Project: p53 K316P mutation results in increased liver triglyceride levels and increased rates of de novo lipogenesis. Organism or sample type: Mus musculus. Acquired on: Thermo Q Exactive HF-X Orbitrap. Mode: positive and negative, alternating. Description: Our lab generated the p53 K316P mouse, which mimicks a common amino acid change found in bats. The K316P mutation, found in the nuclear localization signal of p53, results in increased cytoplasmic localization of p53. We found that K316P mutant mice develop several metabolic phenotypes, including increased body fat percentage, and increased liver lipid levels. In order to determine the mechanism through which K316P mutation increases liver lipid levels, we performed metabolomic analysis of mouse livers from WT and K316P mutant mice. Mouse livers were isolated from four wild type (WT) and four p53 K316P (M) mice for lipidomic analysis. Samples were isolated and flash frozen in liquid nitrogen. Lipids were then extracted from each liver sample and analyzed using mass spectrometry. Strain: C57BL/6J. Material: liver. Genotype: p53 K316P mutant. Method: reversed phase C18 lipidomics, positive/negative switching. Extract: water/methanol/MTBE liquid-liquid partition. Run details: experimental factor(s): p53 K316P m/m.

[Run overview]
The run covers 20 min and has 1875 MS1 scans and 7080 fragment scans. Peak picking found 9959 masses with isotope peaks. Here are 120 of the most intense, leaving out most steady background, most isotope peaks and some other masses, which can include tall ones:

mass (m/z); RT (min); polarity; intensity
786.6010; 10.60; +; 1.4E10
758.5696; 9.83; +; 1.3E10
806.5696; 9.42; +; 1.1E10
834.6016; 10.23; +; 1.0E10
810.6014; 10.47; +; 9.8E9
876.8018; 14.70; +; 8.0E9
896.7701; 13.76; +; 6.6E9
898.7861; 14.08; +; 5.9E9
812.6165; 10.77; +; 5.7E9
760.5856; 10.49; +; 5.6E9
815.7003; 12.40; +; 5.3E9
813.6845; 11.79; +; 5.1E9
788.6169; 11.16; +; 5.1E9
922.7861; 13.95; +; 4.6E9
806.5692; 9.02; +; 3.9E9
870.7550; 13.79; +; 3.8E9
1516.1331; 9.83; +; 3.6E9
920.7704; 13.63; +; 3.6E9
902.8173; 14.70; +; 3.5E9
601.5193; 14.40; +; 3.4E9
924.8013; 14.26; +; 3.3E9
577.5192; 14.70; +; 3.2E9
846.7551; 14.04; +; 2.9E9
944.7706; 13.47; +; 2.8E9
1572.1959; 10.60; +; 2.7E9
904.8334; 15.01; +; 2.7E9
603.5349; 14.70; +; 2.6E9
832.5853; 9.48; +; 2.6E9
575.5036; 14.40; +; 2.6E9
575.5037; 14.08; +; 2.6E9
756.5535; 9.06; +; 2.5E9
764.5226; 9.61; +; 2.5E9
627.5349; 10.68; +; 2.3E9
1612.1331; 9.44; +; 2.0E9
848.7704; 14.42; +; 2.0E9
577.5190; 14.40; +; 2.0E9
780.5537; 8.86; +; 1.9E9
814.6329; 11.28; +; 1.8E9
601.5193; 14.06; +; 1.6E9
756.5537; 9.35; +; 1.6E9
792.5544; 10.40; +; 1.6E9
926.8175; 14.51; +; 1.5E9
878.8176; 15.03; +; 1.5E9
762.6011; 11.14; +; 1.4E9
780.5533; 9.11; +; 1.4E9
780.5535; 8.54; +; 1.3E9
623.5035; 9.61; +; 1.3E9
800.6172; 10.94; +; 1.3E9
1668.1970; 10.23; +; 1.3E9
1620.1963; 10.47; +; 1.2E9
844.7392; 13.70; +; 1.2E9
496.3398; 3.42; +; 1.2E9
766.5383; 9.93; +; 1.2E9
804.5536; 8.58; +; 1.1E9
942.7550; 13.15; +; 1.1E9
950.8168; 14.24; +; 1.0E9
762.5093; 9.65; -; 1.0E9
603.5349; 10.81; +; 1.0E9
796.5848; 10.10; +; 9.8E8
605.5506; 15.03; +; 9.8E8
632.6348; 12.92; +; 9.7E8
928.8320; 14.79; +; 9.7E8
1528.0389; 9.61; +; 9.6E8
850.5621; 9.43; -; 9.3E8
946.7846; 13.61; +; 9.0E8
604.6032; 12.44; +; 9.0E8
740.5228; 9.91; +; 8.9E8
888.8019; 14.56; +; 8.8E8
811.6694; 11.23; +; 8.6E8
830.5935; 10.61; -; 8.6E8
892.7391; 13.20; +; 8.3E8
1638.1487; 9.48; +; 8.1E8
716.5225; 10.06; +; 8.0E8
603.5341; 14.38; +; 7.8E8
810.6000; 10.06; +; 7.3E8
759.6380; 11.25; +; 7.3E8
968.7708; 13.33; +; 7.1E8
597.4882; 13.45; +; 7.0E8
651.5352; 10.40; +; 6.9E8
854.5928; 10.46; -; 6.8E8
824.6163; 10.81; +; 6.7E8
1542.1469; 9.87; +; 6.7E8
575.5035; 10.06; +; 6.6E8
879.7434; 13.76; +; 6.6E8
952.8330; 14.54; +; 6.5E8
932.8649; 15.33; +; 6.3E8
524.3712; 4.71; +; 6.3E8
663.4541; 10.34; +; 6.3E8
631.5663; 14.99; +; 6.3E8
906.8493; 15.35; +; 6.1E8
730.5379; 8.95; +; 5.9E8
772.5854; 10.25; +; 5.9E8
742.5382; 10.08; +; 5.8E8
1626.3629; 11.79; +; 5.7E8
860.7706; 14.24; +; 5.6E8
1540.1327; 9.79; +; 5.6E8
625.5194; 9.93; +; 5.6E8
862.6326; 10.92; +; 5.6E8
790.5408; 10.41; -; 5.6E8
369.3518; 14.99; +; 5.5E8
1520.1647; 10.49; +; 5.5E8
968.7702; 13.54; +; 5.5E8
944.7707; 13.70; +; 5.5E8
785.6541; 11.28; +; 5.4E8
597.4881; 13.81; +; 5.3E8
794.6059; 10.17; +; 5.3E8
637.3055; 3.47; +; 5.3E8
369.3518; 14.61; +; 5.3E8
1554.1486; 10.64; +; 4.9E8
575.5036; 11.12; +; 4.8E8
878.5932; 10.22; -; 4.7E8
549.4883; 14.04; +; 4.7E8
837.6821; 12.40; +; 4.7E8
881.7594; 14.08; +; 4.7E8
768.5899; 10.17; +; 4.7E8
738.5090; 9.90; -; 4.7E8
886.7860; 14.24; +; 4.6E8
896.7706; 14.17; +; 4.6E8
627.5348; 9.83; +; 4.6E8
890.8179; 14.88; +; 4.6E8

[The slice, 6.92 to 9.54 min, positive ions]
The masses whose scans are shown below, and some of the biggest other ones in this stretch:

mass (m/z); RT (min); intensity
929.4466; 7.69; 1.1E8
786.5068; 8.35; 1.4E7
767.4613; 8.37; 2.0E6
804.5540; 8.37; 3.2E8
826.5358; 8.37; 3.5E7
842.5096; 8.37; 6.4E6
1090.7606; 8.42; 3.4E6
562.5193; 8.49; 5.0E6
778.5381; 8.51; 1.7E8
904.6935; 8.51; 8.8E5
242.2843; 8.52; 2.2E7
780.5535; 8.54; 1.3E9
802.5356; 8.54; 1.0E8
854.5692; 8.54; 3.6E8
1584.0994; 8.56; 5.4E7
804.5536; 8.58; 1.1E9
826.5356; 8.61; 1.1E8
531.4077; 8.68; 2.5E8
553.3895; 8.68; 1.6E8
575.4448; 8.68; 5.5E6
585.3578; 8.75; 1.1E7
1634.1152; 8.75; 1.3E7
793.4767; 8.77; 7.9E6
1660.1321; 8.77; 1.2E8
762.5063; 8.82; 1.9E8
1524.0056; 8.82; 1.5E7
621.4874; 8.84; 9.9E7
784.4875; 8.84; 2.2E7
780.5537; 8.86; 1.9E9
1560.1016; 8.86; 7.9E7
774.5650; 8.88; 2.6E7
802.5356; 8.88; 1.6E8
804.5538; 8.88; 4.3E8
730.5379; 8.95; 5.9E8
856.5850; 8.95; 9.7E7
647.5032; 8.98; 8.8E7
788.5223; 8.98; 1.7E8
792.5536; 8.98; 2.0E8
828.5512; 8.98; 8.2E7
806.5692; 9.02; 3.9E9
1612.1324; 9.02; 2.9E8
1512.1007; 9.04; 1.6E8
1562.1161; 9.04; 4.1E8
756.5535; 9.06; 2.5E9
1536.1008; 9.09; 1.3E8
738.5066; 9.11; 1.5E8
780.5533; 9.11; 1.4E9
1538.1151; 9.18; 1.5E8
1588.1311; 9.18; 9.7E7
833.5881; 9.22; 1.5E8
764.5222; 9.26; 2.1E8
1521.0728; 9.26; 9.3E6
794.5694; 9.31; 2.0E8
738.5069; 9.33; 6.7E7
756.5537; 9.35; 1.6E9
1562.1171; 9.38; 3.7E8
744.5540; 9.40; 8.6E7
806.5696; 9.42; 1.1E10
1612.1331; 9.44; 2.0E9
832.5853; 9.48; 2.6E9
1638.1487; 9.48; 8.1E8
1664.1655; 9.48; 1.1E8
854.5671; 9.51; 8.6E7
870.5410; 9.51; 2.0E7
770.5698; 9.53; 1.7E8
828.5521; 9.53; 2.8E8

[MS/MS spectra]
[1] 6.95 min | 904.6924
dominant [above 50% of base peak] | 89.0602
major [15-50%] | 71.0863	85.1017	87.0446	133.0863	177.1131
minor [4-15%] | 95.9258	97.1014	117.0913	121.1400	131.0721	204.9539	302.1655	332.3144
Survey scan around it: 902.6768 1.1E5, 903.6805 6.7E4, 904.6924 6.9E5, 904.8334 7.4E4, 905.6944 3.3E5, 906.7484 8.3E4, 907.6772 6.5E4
C46H98NO15+; most likely C46H94O15 as [M+NH4]+. No structure assigned. Likely class: Organooxygen compounds.
Assigned peaks: 71.0863 C5H11+ | 85.1017 C6H13+ | 87.0446 C4H7O2+ | 89.0602 C4H9O2+ | 97.1014 C7H13+ | 117.0913 C6H13O2+ | 133.0863 C6H13O3+ | 177.1131 C8H17O4+
Candidates for C46H94O15 [M+NH4]+, with the chance of each: CCCCCCCCCCCCCCCCCCOCCOCCOCCOCCOCCOCCOCCOCCOCCOCCOCCOCCOCCOCCO 49% | something else 51%

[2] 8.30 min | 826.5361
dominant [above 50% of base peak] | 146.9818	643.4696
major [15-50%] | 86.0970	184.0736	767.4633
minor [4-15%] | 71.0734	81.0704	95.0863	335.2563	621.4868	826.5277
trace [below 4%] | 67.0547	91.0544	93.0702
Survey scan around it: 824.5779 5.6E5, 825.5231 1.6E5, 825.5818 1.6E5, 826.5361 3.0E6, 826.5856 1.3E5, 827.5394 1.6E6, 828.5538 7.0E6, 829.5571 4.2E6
C46H78NNaO8P+; most likely C46H78NO8P as [M+Na]+. No structure assigned.
Assigned peaks: 81.0704 C6H9+ | 86.0970 C5H12N+ | 95.0863 C7H11+ | 146.9818 C2H5NaO4P+ | 335.2563 C19H36NaO3+ | 767.4633 C43H69NaO8P+ loss of C3H9N

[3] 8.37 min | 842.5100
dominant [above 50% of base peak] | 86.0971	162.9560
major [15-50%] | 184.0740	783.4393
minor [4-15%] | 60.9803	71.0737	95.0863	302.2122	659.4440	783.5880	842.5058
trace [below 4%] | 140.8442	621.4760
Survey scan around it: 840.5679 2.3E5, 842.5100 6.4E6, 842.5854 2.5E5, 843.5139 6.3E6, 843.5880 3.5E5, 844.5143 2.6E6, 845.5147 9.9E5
Appears at about the same time as scan 2, and together they fit one molecule, C46H78NO8P, as [M+Na]+ there and [M+K]+ here. Likely the lipid PC 38:7 (C46H78NO8P, [M+K]+). This ion alone may not settle the call.
Assigned peaks: 86.0971 C5H12N+ | 95.0863 C7H11+ | 162.9560 C2H5KO4P+ | 302.2122 C19H28NO2+ | 783.4393 C43H69KO8P+ loss of C3H9N | 842.5058 C46H78KNO8P+ (precursor)

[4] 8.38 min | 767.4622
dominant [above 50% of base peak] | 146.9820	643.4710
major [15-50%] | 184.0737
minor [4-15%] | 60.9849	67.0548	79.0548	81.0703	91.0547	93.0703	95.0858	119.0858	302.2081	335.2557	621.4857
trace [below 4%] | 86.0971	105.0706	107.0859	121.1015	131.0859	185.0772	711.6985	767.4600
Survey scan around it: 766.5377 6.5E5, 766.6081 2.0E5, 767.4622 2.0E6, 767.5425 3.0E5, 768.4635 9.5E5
Comes out with scan 2, which has this ion among its fragments, so it may be a piece formed before the scan. Without that clue: Tentative composition C43H69NaO8P+. This ion alone may not settle the call.
Assigned peaks: 67.0548 C5H7+ | 79.0548 C6H7+ | 81.0703 C6H9+ | 91.0547 C7H7+ | 93.0703 C7H9+ | 95.0858 C7H11+ | 119.0858 C9H11+ | 146.9820 C2H5NaO4P+ | 335.2557 C19H36NaO3+ | 621.4857 C39H66NaO4+ loss of C4H3O4P | 643.4710 C41H64NaO4+ loss of C2H5O4P | 767.4600 C43H69NaO8P+ (precursor)

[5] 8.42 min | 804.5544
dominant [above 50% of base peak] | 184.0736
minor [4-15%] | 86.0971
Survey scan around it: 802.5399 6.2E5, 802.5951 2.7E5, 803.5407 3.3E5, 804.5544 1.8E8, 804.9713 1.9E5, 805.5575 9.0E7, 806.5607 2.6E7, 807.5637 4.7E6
Appears at about the same time as scan 3, and together they fit one molecule, C46H78NO8P, as [M+K]+ there and [M+H]+ here. phosphatidylcholine; PC 38:7; C46H78NO8P; [M+H]+.
Assigned peaks: 86.0971 C5H12N+ | 184.0736 C5H15NO4P+

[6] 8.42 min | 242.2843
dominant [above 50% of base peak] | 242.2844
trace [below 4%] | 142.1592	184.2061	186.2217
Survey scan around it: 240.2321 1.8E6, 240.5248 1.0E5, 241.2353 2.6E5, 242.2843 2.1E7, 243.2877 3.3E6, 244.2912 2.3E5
Likely Tetrabutylammonium, CCCC[N+](CCCC)(CCCC)CCCC or a close isomer (C16H36N, [M]+). Likely class: Organonitrogen compounds.
Assigned peaks: 142.1592 C9H20N+ loss of C7H16 | 184.2061 C12H26N+ loss of C4H10 | 186.2217 C12H28N+ loss of C4H8 | 242.2844 C16H36N+ (precursor)
Candidates for C16H36N [M]+, with the chance of each: Tetrabutylammonium, CCCC[N+](CCCC)(CCCC)CCCC 48% | something else 52%

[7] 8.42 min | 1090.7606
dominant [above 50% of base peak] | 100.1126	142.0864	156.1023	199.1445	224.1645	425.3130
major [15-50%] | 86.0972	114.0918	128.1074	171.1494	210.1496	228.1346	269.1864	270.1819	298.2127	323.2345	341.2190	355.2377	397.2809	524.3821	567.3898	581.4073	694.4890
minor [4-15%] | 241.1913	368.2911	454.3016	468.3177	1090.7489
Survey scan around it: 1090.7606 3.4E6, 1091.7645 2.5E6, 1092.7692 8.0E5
C55H100N11O11+; most likely C55H99N11O11 as [M+H]+. No structure assigned.
Assigned peaks: 86.0972 C5H12N+ | 100.1126 C6H14N+ | 114.0918 C6H12NO+ | 128.1074 C7H14NO+ | 142.0864 C7H12NO2+ | 156.1023 C8H14NO2+ | 171.1494 C9H19N2O+ | 199.1445 C10H19N2O2+ | 210.1496 C12H20NO2+ | 224.1645 C13H22NO2+ | 228.1346 C10H18N3O3+ | 241.1913 C13H25N2O2+ | 269.1864 C14H25N2O3+ | 270.1819 C13H24N3O3+ | 298.2127 C15H28N3O3+ | 323.2345 C18H31N2O3+
Candidates for C55H99N11O11 [M+H]+, with the chance of each: CCC1NC(=O)CN(C)C(=O)C(C(C)C)N(C)C(=O)C(CC(C)C)N(C)C(=O)C(CC(C)C)N(C)C(=O)C(C)NC(=O)C(C)NC(=O)C(CC(C)C)N(C)C(=O)C(C(C)C)NC(=O)C(CC(C)C)N(C)C(=O)CN(C)C1=O 17% | something else 83%

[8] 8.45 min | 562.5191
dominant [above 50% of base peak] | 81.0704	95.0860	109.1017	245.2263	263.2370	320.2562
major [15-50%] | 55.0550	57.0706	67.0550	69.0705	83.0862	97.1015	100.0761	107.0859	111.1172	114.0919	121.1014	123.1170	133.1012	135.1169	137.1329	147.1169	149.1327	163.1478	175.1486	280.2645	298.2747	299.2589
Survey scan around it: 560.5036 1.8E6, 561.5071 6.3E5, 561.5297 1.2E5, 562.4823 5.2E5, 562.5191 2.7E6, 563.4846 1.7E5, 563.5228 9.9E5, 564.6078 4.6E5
Tentative composition C36H68NO3+. The call may need more than this one scan.
Assigned peaks: 55.0550 C4H7+ | 57.0706 C4H9+ | 67.0550 C5H7+ | 69.0705 C5H9+ | 81.0704 C6H9+ | 83.0862 C6H11+ | 95.0860 C7H11+ | 97.1015 C7H13+ | 100.0761 C5H10NO+ | 107.0859 C8H11+ | 109.1017 C8H13+ | 111.1172 C8H15+ | 114.0919 C6H12NO+ | 121.1014 C9H13+ | 123.1170 C9H15+ | 133.1012 C10H13+ | 135.1169 C10H15+ | 137.1329 C10H17+ | 147.1169 C11H15+ | 149.1327 C11H17+ | 163.1478 C12H19+ | 175.1486 C13H19+ | 245.2263 C18H29+ | 263.2370 C18H31O+ | 280.2645 C18H34NO+ | 298.2747 C18H36NO2+ | 299.2589 C18H35O3+

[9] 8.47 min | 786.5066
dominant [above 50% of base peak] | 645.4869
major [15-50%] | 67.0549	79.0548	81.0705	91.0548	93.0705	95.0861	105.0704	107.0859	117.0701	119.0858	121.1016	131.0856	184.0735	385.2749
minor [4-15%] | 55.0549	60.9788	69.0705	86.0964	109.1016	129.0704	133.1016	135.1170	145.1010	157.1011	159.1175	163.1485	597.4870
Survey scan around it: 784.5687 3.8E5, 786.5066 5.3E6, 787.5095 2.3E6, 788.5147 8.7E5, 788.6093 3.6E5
The ion is C45H73NO8P+.
Assigned peaks: 55.0549 C4H7+ | 67.0549 C5H7+ | 69.0705 C5H9+ | 79.0548 C6H7+ | 81.0705 C6H9+ | 86.0964 C5H12N+ | 91.0548 C7H7+ | 93.0705 C7H9+ | 95.0861 C7H11+ | 105.0704 C8H9+ | 107.0859 C8H11+ | 109.1016 C8H13+ | 117.0701 C9H9+ | 119.0858 C9H11+ | 121.1016 C9H13+ | 129.0704 C10H9+ | 131.0856 C10H11+ | 133.1016 C10H13+ | 135.1170 C10H15+ | 145.1010 C11H13+ | 157.1011 C12H13+ | 159.1175 C12H15+ | 163.1485 C12H19+ | 184.0735 C5H15NO4P+ | 385.2749 C25H37O3+

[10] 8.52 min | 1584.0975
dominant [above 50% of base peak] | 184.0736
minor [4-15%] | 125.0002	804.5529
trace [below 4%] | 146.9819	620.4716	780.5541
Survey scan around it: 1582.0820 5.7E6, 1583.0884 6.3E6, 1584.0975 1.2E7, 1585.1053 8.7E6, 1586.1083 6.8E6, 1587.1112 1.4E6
Tentative composition C90H157N2O16P2+.
Assigned peaks: 125.0002 C2H6O4P+ | 184.0736 C5H15NO4P+

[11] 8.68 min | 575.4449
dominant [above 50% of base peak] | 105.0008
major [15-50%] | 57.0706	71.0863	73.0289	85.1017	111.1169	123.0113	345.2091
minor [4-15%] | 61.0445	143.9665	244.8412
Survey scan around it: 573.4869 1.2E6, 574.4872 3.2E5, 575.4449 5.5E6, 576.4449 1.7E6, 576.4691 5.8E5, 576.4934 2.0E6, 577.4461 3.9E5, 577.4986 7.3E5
Small ions: 111.1169 C8H15+, 85.1017 C6H13+, 73.0289 C3H5O2+, 71.0863 C5H11+, 57.0706 C4H9+.

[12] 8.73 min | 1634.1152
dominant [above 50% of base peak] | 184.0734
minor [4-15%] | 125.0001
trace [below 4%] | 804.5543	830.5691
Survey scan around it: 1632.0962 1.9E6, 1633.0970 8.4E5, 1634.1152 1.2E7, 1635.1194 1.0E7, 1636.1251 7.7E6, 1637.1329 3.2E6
Likely the lipid PC 38:6 (C46H80NO8P, [2M+Na]+). This ion alone may not settle the call.

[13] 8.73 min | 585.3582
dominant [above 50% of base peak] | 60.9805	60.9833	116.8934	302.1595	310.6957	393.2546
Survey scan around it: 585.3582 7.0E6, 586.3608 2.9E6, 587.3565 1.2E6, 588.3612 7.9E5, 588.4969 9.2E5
The ion is C30H58KO6S+. This ion alone may not settle the call. Some main peaks are unassigned, so the spectrum may be mixed.

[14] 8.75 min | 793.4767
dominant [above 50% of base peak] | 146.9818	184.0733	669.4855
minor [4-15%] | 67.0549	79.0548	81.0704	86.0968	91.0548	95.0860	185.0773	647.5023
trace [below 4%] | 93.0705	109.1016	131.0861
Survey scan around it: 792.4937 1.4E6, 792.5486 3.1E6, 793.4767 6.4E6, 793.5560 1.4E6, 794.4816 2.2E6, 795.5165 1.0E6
Small ions: 95.0860 C7H11+, 81.0704 C6H9+, 67.0549 C5H7+.

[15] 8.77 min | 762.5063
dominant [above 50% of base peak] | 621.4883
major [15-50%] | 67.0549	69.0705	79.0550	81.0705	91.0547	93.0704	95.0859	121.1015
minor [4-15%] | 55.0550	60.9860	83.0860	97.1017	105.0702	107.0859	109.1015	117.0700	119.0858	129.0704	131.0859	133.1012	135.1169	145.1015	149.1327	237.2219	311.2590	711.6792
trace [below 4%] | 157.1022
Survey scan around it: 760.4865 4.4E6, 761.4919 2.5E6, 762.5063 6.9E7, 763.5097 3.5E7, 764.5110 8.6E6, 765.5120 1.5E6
Level 3: PE 38:7 | C43H72NO8P | [M+H]+. Sum composition; the individual chains are not resolved.
Assigned peaks: 55.0550 C4H7+ | 67.0549 C5H7+ | 69.0705 C5H9+ | 79.0550 C6H7+ | 81.0705 C6H9+ | 83.0860 C6H11+ | 91.0547 C7H7+ | 93.0704 C7H9+ | 95.0859 C7H11+ | 97.1017 C7H13+ | 105.0702 C8H9+ | 107.0859 C8H11+ | 109.1015 C8H13+ | 117.0700 C9H9+ | 119.0858 C9H11+ | 121.1015 C9H13+ | 129.0704 C10H9+ | 131.0859 C10H11+ | 133.1012 C10H13+ | 135.1169 C10H15+ | 145.1015 C11H13+ | 149.1327 C11H17+ | 237.2219 C16H29O+ | 311.2590 C19H35O3+

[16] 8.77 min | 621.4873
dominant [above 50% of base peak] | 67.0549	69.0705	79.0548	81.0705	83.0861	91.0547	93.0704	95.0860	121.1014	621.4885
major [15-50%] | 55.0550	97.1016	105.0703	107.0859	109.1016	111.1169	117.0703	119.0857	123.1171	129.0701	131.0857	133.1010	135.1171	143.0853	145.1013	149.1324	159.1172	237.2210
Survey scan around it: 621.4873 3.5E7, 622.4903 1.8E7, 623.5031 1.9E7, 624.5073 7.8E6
Tentative composition C41H65O4+.
Assigned peaks: 55.0550 C4H7+ | 67.0549 C5H7+ | 69.0705 C5H9+ | 79.0548 C6H7+ | 81.0705 C6H9+ | 83.0861 C6H11+ | 91.0547 C7H7+ | 93.0704 C7H9+ | 95.0860 C7H11+ | 97.1016 C7H13+ | 105.0703 C8H9+ | 107.0859 C8H11+ | 109.1016 C8H13+ | 111.1169 C8H15+ | 117.0703 C9H9+ | 119.0857 C9H11+ | 121.1014 C9H13+ | 123.1171 C9H15+ | 129.0701 C10H9+ | 131.0857 C10H11+ | 133.1010 C10H13+ | 135.1171 C10H15+ | 143.0853 C11H11+ | 145.1013 C11H13+ | 149.1324 C11H17+ | 159.1172 C12H15+ | 621.4885 C41H65O4+ (precursor)

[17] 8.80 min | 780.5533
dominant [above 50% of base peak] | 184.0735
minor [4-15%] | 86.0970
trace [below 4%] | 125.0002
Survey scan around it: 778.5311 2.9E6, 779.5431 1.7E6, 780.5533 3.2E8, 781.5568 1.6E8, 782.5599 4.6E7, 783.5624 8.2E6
[M+H]+ of PC 36:5, C44H78NO8P (rule-based lipid annotation).
Assigned peaks: 86.0970 C5H12N+ | 184.0735 C5H15NO4P+

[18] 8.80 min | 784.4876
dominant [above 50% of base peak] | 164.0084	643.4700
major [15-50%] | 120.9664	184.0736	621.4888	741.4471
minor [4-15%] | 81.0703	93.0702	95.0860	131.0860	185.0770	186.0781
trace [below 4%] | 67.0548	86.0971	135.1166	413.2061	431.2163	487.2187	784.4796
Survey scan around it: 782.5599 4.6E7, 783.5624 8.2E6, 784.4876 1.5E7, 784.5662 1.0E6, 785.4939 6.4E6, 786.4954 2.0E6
Elutes with scan 15, and together they fit one molecule, C43H72NO8P, as [M+H]+ there and [M+Na]+ here. The ion is then C43H72NNaO8P+.

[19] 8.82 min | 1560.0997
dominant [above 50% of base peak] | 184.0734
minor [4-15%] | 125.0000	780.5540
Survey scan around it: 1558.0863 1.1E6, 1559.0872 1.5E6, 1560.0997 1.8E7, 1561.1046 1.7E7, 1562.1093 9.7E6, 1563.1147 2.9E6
Comes out with scan 17, and the two masses fit one molecule, C44H78NO8P, as [M+H]+ there and [2M+H]+ here. [2M+H]+ of PC 36:5, C44H78NO8P. This ion alone may not settle the call.
Assigned peaks: 125.0000 C2H6O4P+ | 184.0734 C5H15NO4P+

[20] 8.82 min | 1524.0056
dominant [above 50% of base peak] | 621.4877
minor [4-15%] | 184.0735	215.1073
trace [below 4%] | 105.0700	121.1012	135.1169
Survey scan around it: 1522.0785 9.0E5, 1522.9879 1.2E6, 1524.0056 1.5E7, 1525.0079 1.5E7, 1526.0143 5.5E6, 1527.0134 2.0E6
Appears at about the same time as scan 15, and the two masses fit one molecule, C43H72NO8P, as [M+H]+ there and [2M+H]+ here. That would make the ion C86H145N2O16P2+.

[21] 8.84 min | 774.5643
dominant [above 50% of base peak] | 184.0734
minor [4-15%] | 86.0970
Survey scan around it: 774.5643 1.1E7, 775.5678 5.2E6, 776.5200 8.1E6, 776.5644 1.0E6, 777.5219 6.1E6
Likely the lipid PC 34:2;O (C42H80NO9P, [M+H]+).
Assigned peaks: 86.0970 C5H12N+ | 184.0734 C5H15NO4P+

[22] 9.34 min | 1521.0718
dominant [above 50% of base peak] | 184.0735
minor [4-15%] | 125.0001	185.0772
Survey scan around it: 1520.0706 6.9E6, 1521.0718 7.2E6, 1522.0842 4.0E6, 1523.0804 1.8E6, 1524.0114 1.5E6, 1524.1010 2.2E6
Tentative composition C84H152N3O16P2+.
Assigned peaks: 125.0001 C2H6O4P+ | 184.0735 C5H15NO4P+

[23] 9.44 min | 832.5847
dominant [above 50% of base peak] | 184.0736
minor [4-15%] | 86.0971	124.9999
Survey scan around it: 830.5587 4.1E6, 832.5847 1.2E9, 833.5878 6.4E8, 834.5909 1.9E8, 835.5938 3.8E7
[M+H]+ of PC 40:7, C48H82NO8P (rule-based lipid annotation).
Assigned peaks: 86.0971 C5H12N+ | 124.9999 C2H6O4P+ | 184.0736 C5H15NO4P+

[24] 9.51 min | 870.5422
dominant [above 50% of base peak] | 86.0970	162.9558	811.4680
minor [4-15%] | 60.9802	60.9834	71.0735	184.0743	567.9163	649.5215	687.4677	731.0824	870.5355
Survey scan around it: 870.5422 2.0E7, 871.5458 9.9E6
Appears at about the same time as scan 23, and the two masses fit one molecule, C48H82NO8P, as [M+H]+ there and [M+K]+ here. Likely the lipid PC 40:7 (C48H82NO8P, [M+K]+). This ion alone may not settle the call.
Assigned peaks: 86.0970 C5H12N+ | 162.9558 C2H5KO4P+ | 811.4680 C45H73KO8P+ loss of C3H9N | 870.5355 C48H82KNO8P+ (precursor)

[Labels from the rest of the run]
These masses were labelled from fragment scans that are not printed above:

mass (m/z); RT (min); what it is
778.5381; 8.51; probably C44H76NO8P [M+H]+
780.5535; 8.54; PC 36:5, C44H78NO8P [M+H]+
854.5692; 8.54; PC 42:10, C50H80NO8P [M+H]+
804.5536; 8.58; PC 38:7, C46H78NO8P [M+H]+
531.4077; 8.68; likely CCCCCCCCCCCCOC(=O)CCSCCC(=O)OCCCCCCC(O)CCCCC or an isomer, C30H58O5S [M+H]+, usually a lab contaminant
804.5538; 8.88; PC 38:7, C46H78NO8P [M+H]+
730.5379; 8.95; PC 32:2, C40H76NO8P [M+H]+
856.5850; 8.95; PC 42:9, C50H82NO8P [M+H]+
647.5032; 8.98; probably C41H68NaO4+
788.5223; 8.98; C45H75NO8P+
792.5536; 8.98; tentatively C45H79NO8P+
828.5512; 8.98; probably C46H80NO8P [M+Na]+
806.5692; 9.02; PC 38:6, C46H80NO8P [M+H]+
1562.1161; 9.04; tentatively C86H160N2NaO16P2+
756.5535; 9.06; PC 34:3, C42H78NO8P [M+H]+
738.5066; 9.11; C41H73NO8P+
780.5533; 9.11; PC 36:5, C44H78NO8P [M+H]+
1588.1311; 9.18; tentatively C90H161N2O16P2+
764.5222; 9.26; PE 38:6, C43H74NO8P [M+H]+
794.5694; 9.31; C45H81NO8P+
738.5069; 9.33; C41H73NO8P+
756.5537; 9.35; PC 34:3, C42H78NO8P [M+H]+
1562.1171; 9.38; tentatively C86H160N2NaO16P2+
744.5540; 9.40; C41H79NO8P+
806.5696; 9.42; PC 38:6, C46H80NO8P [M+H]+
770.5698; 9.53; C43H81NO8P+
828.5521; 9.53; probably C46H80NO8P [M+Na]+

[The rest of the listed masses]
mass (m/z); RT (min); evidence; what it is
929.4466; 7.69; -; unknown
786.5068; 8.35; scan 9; C45H73NO8P+
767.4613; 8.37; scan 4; tentatively C43H69NaO8P+
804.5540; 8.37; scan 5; PC 38:7, C46H78NO8P [M+H]+
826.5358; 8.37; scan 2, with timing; probably [M+Na]+ of the molecule that gives 804.5540 (PC 38:7)
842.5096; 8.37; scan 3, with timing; probably [M+K]+ of the molecule that gives 804.5540 (PC 38:7)
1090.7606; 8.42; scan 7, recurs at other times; probably C55H99N11O11 [M+H]+ (perhaps background, or a peak's tail)
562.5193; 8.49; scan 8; tentatively C36H68NO3+
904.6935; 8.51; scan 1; probably C46H94O15 [M+NH4]+
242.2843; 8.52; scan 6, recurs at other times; likely Tetrabutylammonium or an isomer, C16H36N [M]+, usually a lab contaminant (perhaps background, or a peak's tail)
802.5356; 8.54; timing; probably [M+Na]+ of the molecule that gives 780.5535 (PC 36:5)
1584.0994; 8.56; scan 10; tentatively C90H157N2O16P2+
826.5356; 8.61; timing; probably [M+Na]+ of the molecule that gives 804.5536 (PC 38:7)
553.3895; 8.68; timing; probably [M+Na]+ of the molecule that gives 531.4077 (likely CCCCCCCCCCCCOC(=O)CCSCCC(=O)OCCCCCCC(O)CCCCC or an isomer), usually a lab contaminant
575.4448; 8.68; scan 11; unknown
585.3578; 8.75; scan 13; probably C30H58KO6S+ (the spectrum may be mixed)
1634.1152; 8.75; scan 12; likely PC 38:6, C46H80NO8P [2M+Na]+
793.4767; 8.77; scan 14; unknown
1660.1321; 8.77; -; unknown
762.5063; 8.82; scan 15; PE 38:7, C43H72NO8P [M+H]+
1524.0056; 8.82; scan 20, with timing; probably [2M+H]+ of the molecule that gives 762.5063 (PE 38:7)
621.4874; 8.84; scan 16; tentatively C41H65O4+
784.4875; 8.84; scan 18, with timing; probably [M+Na]+ of the molecule that gives 762.5063 (PE 38:7)
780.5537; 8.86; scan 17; PC 36:5, C44H78NO8P [M+H]+
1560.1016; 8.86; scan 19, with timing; probably [2M+H]+ of the molecule that gives 780.5537 (PC 36:5)
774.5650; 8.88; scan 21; likely PC 34:2;O, C42H80NO9P [M+H]+
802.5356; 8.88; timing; probably [M+Na]+ of the molecule that gives 780.5537 (PC 36:5)
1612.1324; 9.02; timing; probably [2M+H]+ of the molecule that gives 806.5692 (PC 38:6)
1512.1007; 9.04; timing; probably [2M+H]+ of the molecule that gives 756.5535 (PC 34:3)
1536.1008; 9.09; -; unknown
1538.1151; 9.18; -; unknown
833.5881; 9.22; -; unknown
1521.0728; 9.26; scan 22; tentatively C84H152N3O16P2+
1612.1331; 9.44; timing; probably [2M+H]+ of the molecule that gives 806.5696 (PC 38:6)
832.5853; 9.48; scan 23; PC 40:7, C48H82NO8P [M+H]+
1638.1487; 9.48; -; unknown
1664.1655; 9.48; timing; probably [2M+H]+ of the molecule that gives 832.5853 (PC 40:7)
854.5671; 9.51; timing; probably [M+Na]+ of the molecule that gives 832.5853 (PC 40:7)
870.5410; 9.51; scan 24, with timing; probably [M+K]+ of the molecule that gives 832.5853 (PC 40:7)

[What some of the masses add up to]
- At 8.37 min, 3 masses probably come from one molecule, PC 38:7 (C46H78NO8P): 804.5540 [M+H]+, 826.5358 [M+Na]+ and 842.5096 [M+K]+.
- At 8.54 min, 2 masses probably come from one molecule, PC 36:5 (C44H78NO8P): 780.5535 [M+H]+ and 802.5356 [M+Na]+.
- At 8.58 min, 2 masses probably come from one molecule, PC 38:7 (C46H78NO8P): 804.5536 [M+H]+ and 826.5356 [M+Na]+.
- At 8.68 min, 2 masses probably come from one molecule, likely CCCCCCCCCCCCOC(=O)CCSCCC(=O)OCCCCCCC(O)CCCCC or an isomer (C30H58O5S), usually a lab contaminant: 531.4077 [M+H]+ and 553.3895 [M+Na]+.
- At 8.82 min, 3 masses probably come from one molecule, PE 38:7 (C43H72NO8P): 762.5063 [M+H]+, 784.4875 [M+Na]+ and 1524.0056 [2M+H]+.
- At 8.86 min, 3 masses probably come from one molecule, PC 36:5 (C44H78NO8P): 780.5537 [M+H]+, 802.5356 [M+Na]+ and 1560.1016 [2M+H]+.
- At 9.02 min, 2 masses probably come from one molecule, PC 38:6 (C46H80NO8P): 806.5692 [M+H]+ and 1612.1324 [2M+H]+.
- At 9.06 min, 2 masses probably come from one molecule, PC 34:3 (C42H78NO8P): 756.5535 [M+H]+ and 1512.1007 [2M+H]+.
- At 9.42 min, 2 masses probably come from one molecule, PC 38:6 (C46H80NO8P): 806.5696 [M+H]+ and 1612.1331 [2M+H]+.
- At 9.48 min, 4 masses probably come from one molecule, PC 40:7 (C48H82NO8P): 832.5853 [M+H]+, 854.5671 [M+Na]+, 870.5410 [M+K]+ and 1664.1655 [2M+H]+.